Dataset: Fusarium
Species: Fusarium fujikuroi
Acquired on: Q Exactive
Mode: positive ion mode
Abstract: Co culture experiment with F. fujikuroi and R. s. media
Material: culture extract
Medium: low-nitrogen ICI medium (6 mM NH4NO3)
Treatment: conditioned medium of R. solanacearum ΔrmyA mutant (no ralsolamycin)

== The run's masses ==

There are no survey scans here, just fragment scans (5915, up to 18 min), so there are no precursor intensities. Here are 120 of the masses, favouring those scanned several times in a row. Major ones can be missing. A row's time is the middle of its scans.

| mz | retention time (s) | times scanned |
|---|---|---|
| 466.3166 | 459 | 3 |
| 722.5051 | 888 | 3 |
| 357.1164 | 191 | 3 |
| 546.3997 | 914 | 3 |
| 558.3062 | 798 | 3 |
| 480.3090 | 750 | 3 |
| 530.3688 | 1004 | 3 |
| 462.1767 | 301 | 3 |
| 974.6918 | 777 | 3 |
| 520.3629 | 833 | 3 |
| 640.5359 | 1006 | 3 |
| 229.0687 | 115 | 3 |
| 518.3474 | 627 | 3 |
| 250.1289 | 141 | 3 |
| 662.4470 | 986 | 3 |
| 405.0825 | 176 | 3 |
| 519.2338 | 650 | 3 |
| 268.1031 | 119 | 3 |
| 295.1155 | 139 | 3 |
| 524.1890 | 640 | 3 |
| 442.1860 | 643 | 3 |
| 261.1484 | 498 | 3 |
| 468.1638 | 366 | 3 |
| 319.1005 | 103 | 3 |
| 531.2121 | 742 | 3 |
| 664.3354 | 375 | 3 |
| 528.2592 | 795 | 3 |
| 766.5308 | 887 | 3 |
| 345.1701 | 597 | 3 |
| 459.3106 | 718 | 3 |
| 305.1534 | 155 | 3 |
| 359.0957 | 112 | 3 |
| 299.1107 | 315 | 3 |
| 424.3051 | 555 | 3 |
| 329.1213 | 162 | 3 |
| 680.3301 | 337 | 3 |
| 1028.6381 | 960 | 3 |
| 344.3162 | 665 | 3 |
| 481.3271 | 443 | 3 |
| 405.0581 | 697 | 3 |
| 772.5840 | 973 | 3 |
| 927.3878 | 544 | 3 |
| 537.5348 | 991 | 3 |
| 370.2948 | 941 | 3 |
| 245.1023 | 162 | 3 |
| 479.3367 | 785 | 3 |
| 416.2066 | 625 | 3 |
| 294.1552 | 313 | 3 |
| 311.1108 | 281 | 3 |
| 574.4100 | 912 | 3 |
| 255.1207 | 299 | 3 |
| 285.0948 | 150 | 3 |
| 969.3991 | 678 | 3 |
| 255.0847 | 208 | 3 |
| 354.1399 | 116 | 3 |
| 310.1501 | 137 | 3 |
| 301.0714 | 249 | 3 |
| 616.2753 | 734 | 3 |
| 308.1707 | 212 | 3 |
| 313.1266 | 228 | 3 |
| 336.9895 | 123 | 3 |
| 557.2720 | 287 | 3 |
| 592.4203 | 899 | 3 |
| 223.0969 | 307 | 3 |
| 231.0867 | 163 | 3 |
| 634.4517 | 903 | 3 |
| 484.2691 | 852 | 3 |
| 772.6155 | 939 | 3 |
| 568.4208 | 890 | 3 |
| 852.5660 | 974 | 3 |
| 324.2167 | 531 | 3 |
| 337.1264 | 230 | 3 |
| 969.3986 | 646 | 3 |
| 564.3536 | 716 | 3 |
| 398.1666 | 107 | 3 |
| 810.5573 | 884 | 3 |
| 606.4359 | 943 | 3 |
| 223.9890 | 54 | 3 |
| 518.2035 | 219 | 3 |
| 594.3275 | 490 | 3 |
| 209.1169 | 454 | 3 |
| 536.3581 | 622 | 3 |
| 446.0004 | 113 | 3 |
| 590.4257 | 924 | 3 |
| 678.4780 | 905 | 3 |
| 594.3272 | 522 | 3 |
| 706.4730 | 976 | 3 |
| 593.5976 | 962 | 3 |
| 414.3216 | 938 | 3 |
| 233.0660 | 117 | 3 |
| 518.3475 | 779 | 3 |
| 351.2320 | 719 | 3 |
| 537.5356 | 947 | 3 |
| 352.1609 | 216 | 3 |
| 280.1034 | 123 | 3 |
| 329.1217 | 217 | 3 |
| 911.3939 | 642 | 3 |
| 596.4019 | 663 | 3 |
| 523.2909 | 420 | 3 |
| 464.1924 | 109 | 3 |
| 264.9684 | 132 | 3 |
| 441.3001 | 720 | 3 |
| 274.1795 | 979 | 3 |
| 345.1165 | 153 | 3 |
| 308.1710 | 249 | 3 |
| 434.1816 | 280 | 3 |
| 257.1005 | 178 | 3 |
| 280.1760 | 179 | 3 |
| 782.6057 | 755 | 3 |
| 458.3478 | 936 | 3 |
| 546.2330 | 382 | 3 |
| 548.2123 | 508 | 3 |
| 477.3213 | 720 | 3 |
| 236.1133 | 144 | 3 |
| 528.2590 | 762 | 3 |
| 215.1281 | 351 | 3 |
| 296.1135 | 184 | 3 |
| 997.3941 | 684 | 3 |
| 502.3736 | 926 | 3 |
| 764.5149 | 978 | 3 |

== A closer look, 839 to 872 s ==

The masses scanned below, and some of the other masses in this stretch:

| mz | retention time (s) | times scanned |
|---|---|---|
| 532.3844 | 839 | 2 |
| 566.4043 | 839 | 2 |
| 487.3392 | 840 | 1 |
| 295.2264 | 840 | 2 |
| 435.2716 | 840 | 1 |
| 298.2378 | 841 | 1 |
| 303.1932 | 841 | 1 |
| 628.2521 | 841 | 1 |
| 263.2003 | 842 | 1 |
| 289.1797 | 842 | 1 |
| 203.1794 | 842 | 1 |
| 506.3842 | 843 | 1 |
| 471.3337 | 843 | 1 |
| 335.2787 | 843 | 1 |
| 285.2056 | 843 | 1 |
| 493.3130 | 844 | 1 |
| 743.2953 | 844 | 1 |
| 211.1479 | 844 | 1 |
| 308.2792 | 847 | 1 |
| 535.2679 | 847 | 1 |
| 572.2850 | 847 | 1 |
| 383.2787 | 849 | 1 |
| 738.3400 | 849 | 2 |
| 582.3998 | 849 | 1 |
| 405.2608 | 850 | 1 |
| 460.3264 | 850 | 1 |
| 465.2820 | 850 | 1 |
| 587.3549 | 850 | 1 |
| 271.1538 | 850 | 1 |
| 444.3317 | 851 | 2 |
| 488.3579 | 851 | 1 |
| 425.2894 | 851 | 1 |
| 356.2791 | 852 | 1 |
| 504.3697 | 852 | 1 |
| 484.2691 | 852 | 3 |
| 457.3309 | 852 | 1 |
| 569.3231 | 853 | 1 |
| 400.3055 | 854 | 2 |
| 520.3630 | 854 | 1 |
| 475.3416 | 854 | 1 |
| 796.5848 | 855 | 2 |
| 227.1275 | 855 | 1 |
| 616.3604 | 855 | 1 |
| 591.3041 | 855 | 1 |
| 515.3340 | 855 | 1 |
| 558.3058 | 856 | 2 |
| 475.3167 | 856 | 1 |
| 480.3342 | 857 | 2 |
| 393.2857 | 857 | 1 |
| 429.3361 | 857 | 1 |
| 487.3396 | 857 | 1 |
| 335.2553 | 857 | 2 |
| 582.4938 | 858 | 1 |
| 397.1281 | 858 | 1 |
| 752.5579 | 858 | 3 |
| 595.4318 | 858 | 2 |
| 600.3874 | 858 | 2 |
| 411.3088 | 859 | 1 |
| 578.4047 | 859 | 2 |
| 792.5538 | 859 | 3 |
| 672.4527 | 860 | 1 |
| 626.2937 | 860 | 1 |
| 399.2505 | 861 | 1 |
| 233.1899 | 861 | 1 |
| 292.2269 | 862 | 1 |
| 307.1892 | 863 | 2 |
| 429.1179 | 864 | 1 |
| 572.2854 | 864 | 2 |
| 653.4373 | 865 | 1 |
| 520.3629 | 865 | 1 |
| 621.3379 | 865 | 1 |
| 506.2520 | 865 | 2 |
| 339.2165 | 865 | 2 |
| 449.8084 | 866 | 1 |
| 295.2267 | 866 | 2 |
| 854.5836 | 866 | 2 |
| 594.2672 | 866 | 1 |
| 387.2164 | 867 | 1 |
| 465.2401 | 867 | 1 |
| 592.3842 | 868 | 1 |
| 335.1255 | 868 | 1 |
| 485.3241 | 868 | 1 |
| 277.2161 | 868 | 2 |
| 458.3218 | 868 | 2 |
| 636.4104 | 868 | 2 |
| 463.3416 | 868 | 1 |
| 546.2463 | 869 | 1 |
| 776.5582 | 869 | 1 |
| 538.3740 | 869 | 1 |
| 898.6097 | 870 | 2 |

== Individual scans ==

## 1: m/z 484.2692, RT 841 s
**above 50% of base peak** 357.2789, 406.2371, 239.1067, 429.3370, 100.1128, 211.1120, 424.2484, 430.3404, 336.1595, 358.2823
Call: Fragments: 239.1067 C16H15O2+, 211.1120 C15H15O+, 100.1128 C6H14N+. Best ion formula, uncertain: C28H38NO6+.

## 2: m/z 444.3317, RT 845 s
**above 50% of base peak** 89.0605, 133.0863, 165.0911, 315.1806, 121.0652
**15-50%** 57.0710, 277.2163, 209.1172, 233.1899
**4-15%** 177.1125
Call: [M+NH4]+ of C24H42O6, probably CC(C)(C)CC(C)(C)c1ccc(OCCOCCOCCOCCOCCO)cc1. Class: Benzene and substituted derivatives.
Possible structures for C24H42O6 [M+NH4]+ (probability):
  CC(C)(C)CC(C)(C)c1ccc(OCCOCCOCCOCCOCCO)cc1: 0.75
  not listed: 0.25

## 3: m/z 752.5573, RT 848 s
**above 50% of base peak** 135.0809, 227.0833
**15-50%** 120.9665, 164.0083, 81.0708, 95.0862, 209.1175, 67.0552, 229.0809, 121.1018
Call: Probably PE O-36:2, C41H80NO7P, as [M+Na]+. This ion alone may not settle the call.

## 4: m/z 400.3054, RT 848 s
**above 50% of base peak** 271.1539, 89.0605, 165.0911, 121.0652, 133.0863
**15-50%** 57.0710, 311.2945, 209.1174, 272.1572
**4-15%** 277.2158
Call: Fragments: 271.1539 C14H23O5+, 165.0911 C10H13O2+, 121.0652 C8H9O+. [M+NH4]+ of C22H38O5, probably Triton X-45(n=4), CC(C)(C)CC(C)(C)c1ccc(OCCOCCOCCOCCO)cc1. Class: Benzene and substituted derivatives.
Possible structures for C22H38O5 [M+NH4]+ (probability):
  Triton X-45(n=4), CC(C)(C)CC(C)(C)c1ccc(OCCOCCOCCOCCO)cc1: 0.78
  not listed: 0.22

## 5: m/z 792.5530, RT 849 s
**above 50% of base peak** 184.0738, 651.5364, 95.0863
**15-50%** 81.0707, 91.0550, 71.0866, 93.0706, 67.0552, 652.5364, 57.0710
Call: Fragments: 184.0738 C5H15NO4P+, 95.0863 C7H11+. Best ion formula, uncertain: C45H79NO8P+. Class: Glycerophospholipids.

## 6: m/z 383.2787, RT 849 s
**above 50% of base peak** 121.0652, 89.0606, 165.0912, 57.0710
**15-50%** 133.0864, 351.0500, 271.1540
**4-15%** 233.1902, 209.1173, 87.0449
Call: Elutes with scan 4, and the two masses fit one molecule, C22H38O5, as [M+NH4]+ there and [M+H]+ here. Assigned product ions: 165.0912 C10H13O2+, 121.0652 C8H9O+, 57.0710 C4H9+. [M+H]+ of C22H38O5, probably Triton X-45(n=4), CC(C)(C)CC(C)(C)c1ccc(OCCOCCOCCOCCO)cc1. Class: Benzene and substituted derivatives.
Possible structures for C22H38O5 [M+H]+ (probability):
  Triton X-45(n=4), CC(C)(C)CC(C)(C)c1ccc(OCCOCCOCCOCCO)cc1: 0.75
  not listed: 0.25

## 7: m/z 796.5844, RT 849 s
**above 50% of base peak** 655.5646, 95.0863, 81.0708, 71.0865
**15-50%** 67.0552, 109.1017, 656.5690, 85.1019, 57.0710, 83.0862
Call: Fragment formulas: 109.1017 C8H13+, 95.0863 C7H11+, 85.1019 C6H13+, 81.0708 C6H9+, 71.0865 C5H11+, 67.0552 C5H7+. phosphatidylethanolamine; PE 40:4; C45H82NO8P; [M+H]+.

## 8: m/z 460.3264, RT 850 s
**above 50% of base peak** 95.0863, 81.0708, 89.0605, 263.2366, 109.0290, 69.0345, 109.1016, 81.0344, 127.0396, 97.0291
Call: Peaks explained: 109.0290 C6H5O2+, 95.0863 C7H11+, 81.0708 C6H9+, 69.0345 C4H5O+. Composition C24H46NO7+; not identified further.

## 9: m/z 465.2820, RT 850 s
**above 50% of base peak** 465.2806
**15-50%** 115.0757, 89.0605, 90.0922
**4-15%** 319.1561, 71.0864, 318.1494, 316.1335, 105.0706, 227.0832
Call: By mass alone: 115.0757 C6H11O2+, 105.0706 C8H9+, 90.0922 C4H12NO+, 89.0605 C4H9O2+, 71.0864 C5H11+. Commonly read as 89.0605 (polyethylene glycol unit), though other structures fit.

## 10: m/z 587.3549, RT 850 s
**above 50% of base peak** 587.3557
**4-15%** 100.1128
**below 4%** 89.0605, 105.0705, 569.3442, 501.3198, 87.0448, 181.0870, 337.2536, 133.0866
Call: Likely formula C32H52O8 ([M+Na]+, ion C32H52NaO8+). This ion alone may not settle the call.

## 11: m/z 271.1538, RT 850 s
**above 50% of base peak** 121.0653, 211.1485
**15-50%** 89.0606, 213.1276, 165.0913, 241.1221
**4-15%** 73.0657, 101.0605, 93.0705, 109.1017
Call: Assigned ions: 165.0913 C10H13O2+, 121.0653 C8H9O+, 89.0606 C4H9O2+, 73.0657 C4H9O+. Best ion formula, uncertain: C14H23O5+. Possibly formed in the source.

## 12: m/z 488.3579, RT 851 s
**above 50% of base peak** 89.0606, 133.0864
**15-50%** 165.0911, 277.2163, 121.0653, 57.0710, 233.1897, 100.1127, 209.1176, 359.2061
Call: Assigned product ions: 165.0911 C10H13O2+, 121.0653 C8H9O+. [M+NH4]+ of C26H46O7, probably CC(C)(C)CC(C)(C)c1ccc(OCCOCCOCCOCCOCCOCCO)cc1. Class: Benzene and substituted derivatives.
Possible structures for C26H46O7 [M+NH4]+ (probability):
  CC(C)(C)CC(C)(C)c1ccc(OCCOCCOCCOCCOCCOCCO)cc1: 0.76
  not listed: 0.24

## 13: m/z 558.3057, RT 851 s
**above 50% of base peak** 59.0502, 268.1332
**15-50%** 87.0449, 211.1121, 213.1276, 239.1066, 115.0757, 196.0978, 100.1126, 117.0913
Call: Fragment formulas: 268.1332 C17H18NO2+, 59.0502 C3H7O+. Best ion formula, uncertain: C31H44NO8+.

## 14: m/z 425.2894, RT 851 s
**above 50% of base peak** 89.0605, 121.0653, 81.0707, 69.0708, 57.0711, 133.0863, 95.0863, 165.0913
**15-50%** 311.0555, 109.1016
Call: Assigned product ions: 121.0653 C8H9O+, 81.0707 C6H9+. Likely formula C24H40O6 ([M+H]+, ion C24H41O6+).

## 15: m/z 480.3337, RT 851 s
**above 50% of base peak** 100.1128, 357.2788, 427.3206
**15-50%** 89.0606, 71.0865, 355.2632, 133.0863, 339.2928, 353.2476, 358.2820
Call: Best ion formula, uncertain: C27H46NO6+. A better scan would help confirm this.

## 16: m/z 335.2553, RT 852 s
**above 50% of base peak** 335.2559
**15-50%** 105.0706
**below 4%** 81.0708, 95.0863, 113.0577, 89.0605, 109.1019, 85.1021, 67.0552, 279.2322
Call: Candidate ion formulas, none certain: C19H36NaO3+, score 0.15. By mass alone: 109.1019 C8H13+, 105.0706 C8H9+, 95.0863 C7H11+, 89.0605 C4H9O2+, 81.0708 C6H9+. Commonly read as 89.0605 (polyethylene glycol unit), though other structures fit.

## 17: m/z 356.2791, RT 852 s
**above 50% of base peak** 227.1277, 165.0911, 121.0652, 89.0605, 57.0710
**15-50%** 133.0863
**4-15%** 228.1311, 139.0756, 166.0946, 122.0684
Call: Fragments: 227.1277 C12H19O4+, 165.0911 C10H13O2+, 121.0652 C8H9O+. [M+NH4]+ of C20H34O4, probably CC(C)(C)CC(C)(C)c1ccc(OCCOCCOCCO)cc1. Class: Benzene and substituted derivatives.
Possible structures for C20H34O4 [M+NH4]+ (probability):
  CC(C)(C)CC(C)(C)c1ccc(OCCOCCOCCO)cc1: 0.71
  not listed: 0.29

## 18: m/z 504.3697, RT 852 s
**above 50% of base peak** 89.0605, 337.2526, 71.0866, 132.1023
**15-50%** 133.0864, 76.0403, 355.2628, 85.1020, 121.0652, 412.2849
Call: By mass alone: 133.0864 C6H13O3+, 132.1023 C6H14NO2+, 89.0605 C4H9O2+, 85.1020 C6H13+, 76.0403 C2H6NO2+. Commonly read as 133.0864 (polyethylene glycol unit), 89.0605 (polyethylene glycol unit), though other structures fit.

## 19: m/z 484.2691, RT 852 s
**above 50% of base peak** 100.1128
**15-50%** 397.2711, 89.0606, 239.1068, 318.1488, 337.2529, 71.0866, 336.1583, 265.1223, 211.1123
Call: By mass alone: 100.1128 C6H14N+, 89.0606 C4H9O2+. Commonly read as 89.0606 (polyethylene glycol unit), though other structures fit.

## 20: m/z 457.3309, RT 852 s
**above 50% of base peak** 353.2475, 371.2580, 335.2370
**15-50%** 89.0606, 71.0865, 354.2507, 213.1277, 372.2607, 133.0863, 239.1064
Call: Fragment formulas: 371.2580 C24H35O3+, 353.2475 C24H33O2+, 213.1277 C15H17O+, 71.0865 C5H11+. Composition C29H45O4+; not identified further. Class: Steroids and steroid derivatives.

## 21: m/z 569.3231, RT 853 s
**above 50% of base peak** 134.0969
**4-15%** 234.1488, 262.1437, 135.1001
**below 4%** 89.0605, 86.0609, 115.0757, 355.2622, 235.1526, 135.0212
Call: Best ion formula, uncertain: C32H45N2O7+. This ion alone may not settle the call.

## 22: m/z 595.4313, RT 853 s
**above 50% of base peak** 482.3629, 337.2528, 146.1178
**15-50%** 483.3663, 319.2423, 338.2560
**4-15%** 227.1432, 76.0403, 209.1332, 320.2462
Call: Assigned ions: 482.3629 C31H48NO3+, 319.2423 C24H31+, 146.1178 C7H16NO2+. Likely formula C33H55NO7 ([M+NH4]+, ion C33H59N2O7+). Class: Steroids and steroid derivatives.

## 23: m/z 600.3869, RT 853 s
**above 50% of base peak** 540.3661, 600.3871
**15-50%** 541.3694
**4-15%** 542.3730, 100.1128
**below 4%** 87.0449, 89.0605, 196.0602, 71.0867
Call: Elutes with scan 22, and together they fit one molecule, C33H55NO7, as [M+NH4]+ there and [M+Na]+ here. The ion is then C33H55NNaO7+.

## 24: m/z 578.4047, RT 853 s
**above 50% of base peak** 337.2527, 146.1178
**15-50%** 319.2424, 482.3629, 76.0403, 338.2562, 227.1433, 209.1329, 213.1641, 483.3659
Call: Elutes with scan 22, and together they fit one molecule, C33H55NO7, as [M+NH4]+ there and [M+H]+ here. The ion is then C33H56NO7+.

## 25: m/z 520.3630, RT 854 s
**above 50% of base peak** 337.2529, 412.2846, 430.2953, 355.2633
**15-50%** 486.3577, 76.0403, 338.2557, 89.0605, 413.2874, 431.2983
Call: Assigned ions: 430.2953 C26H40NO4+, 355.2633 C24H35O2+, 76.0403 C2H6NO2+. Best ion formula, uncertain: C30H50NO6+.

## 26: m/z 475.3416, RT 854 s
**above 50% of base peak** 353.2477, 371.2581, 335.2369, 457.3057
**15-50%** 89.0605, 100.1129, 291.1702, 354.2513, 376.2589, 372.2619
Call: Best ion formula, uncertain: C29H47O5+. Much of the strong signal is not assigned to this ion.

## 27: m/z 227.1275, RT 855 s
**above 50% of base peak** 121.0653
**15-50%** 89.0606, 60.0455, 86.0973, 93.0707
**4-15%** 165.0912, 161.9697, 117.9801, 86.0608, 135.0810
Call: By mass alone: 135.0810 C9H11O+, 121.0653 C8H9O+, 93.0707 C7H9+, 89.0606 C4H9O2+, 86.0973 C5H12N+. Commonly read as 89.0606 (polyethylene glycol unit), 86.0973 (leucine or isoleucine immonium), though other structures fit.

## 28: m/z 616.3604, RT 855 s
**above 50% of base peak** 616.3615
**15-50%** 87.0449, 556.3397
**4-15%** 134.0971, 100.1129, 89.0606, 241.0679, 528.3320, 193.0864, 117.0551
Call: Comes out with scan 22, and together they fit one molecule, C33H55NO7, as [M+NH4]+ there and [M+K]+ here. The ion is then C33H55KNO7+.

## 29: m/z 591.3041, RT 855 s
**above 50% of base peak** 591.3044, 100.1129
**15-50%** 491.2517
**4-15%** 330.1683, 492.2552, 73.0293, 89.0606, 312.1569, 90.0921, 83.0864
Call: Peaks explained: 491.2517 C27H36N2NaO5+, 330.1683 C17H25NNaO4+, 100.1129 C6H14N+. Likely formula C32H44N2O7 ([M+Na]+, ion C32H44N2NaO7+).

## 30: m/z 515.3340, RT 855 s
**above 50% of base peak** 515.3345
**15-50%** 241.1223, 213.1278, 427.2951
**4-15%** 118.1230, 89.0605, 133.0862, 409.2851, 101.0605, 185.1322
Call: By mass alone: 133.0862 C6H13O3+, 118.1230 C6H16NO+, 101.0605 C5H9O2+, 89.0605 C4H9O2+. Commonly read as 133.0862 (polyethylene glycol unit), 89.0605 (polyethylene glycol unit), though other structures fit.

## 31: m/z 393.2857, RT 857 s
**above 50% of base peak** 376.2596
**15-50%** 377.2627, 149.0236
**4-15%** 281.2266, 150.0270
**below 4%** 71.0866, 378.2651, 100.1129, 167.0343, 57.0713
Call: Assigned product ions: 376.2596 C21H34N3O3+, 149.0236 C8H5O3+. Best ion formula, uncertain: C21H37N4O3+.
Possible structures for C21H33N3O3 [M+NH4]+ (probability):
  CC(C)(C)C(=O)Nc1cc(NC(=O)C(C)(C)C)cc(NC(=O)C(C)(C)C)c1: 0.25
  not listed: 0.75

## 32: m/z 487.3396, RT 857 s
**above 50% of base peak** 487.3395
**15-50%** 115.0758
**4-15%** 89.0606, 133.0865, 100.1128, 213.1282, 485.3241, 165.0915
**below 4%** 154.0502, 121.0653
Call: Tentatively CCC(O)COC(=O)CCC(C)C1CCC2C3CCC4CC(O)CCC4(C)C3CC(O)C12C or a related isomer (C28H48O5, [M+Na]+). Class: Steroids and steroid derivatives. This ion alone may not settle the call.

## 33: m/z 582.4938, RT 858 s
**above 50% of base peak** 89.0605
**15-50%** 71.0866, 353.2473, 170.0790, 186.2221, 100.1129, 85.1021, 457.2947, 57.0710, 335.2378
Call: Best ion formula, uncertain: C31H68NO8+. Class: Organooxygen compounds.

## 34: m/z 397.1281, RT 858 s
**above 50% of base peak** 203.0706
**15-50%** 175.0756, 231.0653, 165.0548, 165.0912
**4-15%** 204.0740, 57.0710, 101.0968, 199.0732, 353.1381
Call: Peaks explained: 203.0706 C12H11O3+, 175.0756 C11H11O2+. Composition C22H21O7+; not identified further.

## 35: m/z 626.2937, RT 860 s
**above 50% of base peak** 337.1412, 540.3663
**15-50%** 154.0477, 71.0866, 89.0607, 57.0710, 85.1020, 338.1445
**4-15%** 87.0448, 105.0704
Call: By mass alone: 105.0704 C8H9+, 89.0607 C4H9O2+, 87.0448 C4H7O2+, 85.1020 C6H13+. Commonly read as 89.0607 (polyethylene glycol unit), though other structures fit.

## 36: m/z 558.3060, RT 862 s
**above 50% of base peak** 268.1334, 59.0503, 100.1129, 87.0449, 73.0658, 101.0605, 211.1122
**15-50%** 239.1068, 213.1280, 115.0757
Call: Peaks explained: 268.1334 C17H18NO2+, 101.0605 C5H9O2+, 100.1129 C6H14N+, 87.0449 C4H7O2+, 73.0658 C4H9O+, 59.0503 C3H7O+. Best ion formula, uncertain: C31H44NO8+.

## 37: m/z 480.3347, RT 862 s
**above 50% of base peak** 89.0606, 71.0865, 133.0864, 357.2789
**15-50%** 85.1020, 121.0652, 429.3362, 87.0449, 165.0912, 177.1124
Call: By mass alone: 133.0864 C6H13O3+, 121.0652 C8H9O+, 89.0606 C4H9O2+, 87.0449 C4H7O2+, 85.1020 C6H13+. Commonly read as 133.0864 (polyethylene glycol unit), 89.0606 (polyethylene glycol unit), though other structures fit.

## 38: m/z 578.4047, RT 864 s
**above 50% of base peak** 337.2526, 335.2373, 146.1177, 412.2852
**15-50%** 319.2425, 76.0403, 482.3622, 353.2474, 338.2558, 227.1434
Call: Elutes with scan 22, and the two masses fit one molecule, C33H55NO7, as [M+NH4]+ there and [M+H]+ here. That would make the ion C33H56NO7+.

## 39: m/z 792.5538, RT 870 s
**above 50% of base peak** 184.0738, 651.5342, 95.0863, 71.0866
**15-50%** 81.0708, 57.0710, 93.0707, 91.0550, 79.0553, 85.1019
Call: Fragments: 184.0738 C5H15NO4P+, 95.0863 C7H11+. Best ion formula, uncertain: C45H79NO8P+. Class: Glycerophospholipids.

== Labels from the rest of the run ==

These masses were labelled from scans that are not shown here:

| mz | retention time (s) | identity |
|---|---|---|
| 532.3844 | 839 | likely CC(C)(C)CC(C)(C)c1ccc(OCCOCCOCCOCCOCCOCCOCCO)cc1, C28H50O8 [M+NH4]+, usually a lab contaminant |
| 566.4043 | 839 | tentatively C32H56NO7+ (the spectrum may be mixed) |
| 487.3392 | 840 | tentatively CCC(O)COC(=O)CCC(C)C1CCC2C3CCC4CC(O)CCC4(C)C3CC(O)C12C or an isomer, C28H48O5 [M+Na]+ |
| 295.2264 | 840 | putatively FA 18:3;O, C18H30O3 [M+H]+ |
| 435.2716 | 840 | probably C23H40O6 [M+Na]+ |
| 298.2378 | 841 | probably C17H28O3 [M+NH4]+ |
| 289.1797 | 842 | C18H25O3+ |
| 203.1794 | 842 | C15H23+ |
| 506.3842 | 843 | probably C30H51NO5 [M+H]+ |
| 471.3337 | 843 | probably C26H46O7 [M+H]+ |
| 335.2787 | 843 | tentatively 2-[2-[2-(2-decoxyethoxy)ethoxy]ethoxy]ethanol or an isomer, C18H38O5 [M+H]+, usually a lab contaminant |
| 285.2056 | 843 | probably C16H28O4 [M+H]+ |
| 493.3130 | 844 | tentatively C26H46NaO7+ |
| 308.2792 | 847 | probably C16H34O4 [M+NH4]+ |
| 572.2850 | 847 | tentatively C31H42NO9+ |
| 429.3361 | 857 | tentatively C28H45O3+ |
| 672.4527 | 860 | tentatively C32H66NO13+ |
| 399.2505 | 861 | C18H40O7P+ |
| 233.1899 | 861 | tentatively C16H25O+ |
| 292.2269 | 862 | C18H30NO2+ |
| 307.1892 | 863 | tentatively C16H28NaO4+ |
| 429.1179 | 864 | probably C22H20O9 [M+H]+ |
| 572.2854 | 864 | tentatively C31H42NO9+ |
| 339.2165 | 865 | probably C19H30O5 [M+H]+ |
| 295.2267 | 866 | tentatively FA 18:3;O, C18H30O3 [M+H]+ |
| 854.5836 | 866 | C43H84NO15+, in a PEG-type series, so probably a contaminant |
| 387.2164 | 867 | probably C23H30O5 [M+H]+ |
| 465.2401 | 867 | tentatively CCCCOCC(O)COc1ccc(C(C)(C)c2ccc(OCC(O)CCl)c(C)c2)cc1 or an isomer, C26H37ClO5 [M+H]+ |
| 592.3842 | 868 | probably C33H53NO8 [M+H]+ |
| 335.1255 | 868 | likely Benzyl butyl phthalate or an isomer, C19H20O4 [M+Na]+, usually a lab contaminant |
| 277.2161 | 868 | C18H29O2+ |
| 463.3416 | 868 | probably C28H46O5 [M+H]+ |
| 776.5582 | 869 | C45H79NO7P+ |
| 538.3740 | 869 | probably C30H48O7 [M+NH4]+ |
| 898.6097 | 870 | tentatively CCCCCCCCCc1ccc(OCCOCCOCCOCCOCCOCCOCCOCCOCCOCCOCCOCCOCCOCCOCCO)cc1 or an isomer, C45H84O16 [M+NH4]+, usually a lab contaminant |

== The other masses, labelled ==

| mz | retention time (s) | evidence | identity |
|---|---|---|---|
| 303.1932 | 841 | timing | probably [M+Na]+ of the molecule that gives 298.2378 (C17H28O3) |
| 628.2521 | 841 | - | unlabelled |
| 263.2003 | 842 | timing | probably [M+H-H2O]+ of the molecule that gives 298.2378 (C17H28O3) |
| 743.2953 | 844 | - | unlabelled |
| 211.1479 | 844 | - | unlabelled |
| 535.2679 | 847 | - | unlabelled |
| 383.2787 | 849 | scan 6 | likely Triton X-45(n=4), C22H38O5 [M+H]+, usually a lab contaminant |
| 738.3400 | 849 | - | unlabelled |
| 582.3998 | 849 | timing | probably [M+NH4]+ of the molecule that gives 587.3549 (C32H52O8) |
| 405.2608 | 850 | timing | probably [M+Na]+ of the molecule that gives 383.2787 (likely Triton X-45(n=4)), usually a lab contaminant |
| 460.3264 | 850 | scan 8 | C24H46NO7+ |
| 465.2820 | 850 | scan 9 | unlabelled |
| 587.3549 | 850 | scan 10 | probably C32H52O8 [M+Na]+ |
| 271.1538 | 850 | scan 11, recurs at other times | tentatively C14H23O5+ (perhaps background, or a peak's tail) |
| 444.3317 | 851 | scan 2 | likely CC(C)(C)CC(C)(C)c1ccc(OCCOCCOCCOCCOCCO)cc1, C24H42O6 [M+NH4]+, usually a lab contaminant |
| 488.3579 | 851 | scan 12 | likely CC(C)(C)CC(C)(C)c1ccc(OCCOCCOCCOCCOCCOCCO)cc1, C26H46O7 [M+NH4]+, usually a lab contaminant |
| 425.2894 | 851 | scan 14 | probably C24H40O6 [M+H]+ |
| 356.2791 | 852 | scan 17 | likely CC(C)(C)CC(C)(C)c1ccc(OCCOCCOCCO)cc1, C20H34O4 [M+NH4]+, usually a lab contaminant |
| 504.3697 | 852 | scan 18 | unlabelled |
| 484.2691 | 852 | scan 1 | tentatively C28H38NO6+ |
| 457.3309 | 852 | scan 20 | C29H45O4+ |
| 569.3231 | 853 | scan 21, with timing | probably [M+H]+ of the molecule that gives 591.3041 (C32H44N2O7) |
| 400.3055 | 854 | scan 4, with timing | probably [M+NH4]+ of the molecule that gives 383.2787 (likely Triton X-45(n=4)), usually a lab contaminant |
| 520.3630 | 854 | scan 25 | tentatively C30H50NO6+ |
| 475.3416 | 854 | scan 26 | tentatively C29H47O5+ (the spectrum may be mixed) |
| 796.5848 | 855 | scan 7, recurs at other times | PE 40:4, C45H82NO8P [M+H]+ (perhaps background, or a peak's tail) |
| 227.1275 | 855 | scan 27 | unlabelled |
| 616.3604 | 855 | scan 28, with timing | probably [M+K]+ of the molecule that gives 578.4047 (C33H55NO7) |
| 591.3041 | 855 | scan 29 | probably C32H44N2O7 [M+Na]+ |
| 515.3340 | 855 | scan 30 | unlabelled |
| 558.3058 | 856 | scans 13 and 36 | tentatively C31H44NO8+ |
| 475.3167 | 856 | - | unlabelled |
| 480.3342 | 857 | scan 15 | tentatively C27H46NO6+ |
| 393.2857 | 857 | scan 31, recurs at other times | tentatively C21H37N4O3+ (perhaps background, or a peak's tail) |
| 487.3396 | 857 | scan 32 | tentatively CCC(O)COC(=O)CCC(C)C1CCC2C3CCC4CC(O)CCC4(C)C3CC(O)C12C or an isomer, C28H48O5 [M+Na]+ |
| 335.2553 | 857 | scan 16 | unlabelled |
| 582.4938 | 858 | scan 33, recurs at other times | tentatively C31H68NO8+ (perhaps background, or a peak's tail) |
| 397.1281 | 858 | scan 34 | C22H21O7+ |
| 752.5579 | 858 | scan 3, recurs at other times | likely PE O-36:2, C41H80NO7P [M+Na]+ (perhaps background, or a peak's tail) |
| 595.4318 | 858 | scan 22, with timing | probably [M+NH4]+ of the molecule that gives 578.4047 (C33H55NO7) |
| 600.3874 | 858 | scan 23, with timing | probably [M+Na]+ of the molecule that gives 578.4047 (C33H55NO7) |
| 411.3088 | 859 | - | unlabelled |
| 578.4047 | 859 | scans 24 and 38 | probably C33H55NO7 [M+H]+ |
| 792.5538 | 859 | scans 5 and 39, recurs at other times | tentatively C45H79NO8P+ (perhaps background, or a peak's tail) |
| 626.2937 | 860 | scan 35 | unlabelled |
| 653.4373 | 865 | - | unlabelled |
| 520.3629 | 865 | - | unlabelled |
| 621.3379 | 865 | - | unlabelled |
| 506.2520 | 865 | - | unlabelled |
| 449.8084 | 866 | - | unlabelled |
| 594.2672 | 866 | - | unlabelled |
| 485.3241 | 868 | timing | probably [M+Na]+ of the molecule that gives 463.3416 (C28H46O5) |
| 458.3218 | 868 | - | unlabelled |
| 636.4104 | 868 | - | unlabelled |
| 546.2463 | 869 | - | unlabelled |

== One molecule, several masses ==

- At 841 s, 3 masses probably come from one molecule, C17H28O3: 298.2378 [M+NH4]+, 303.1932 [M+Na]+ and 263.2003 [M+H-H2O]+.
- At 849 s, 3 masses probably come from one molecule, likely Triton X-45(n=4) (C22H38O5), usually a lab contaminant: 383.2787 [M+H]+, 405.2608 [M+Na]+ and 400.3055 [M+NH4]+.
- At 850 s, 2 masses probably come from one molecule, C32H52O8: 587.3549 [M+Na]+ and 582.3998 [M+NH4]+.
- At 855 s, 2 masses probably come from one molecule, C32H44N2O7: 591.3041 [M+Na]+ and 569.3231 [M+H]+.
- At 859 s, 4 masses probably come from one molecule, C33H55NO7: 578.4047 [M+H]+, 600.3874 [M+Na]+, 595.4318 [M+NH4]+ and 616.3604 [M+K]+.
- At 868 s, 2 masses probably come from one molecule, C28H46O5: 463.3416 [M+H]+ and 485.3241 [M+Na]+.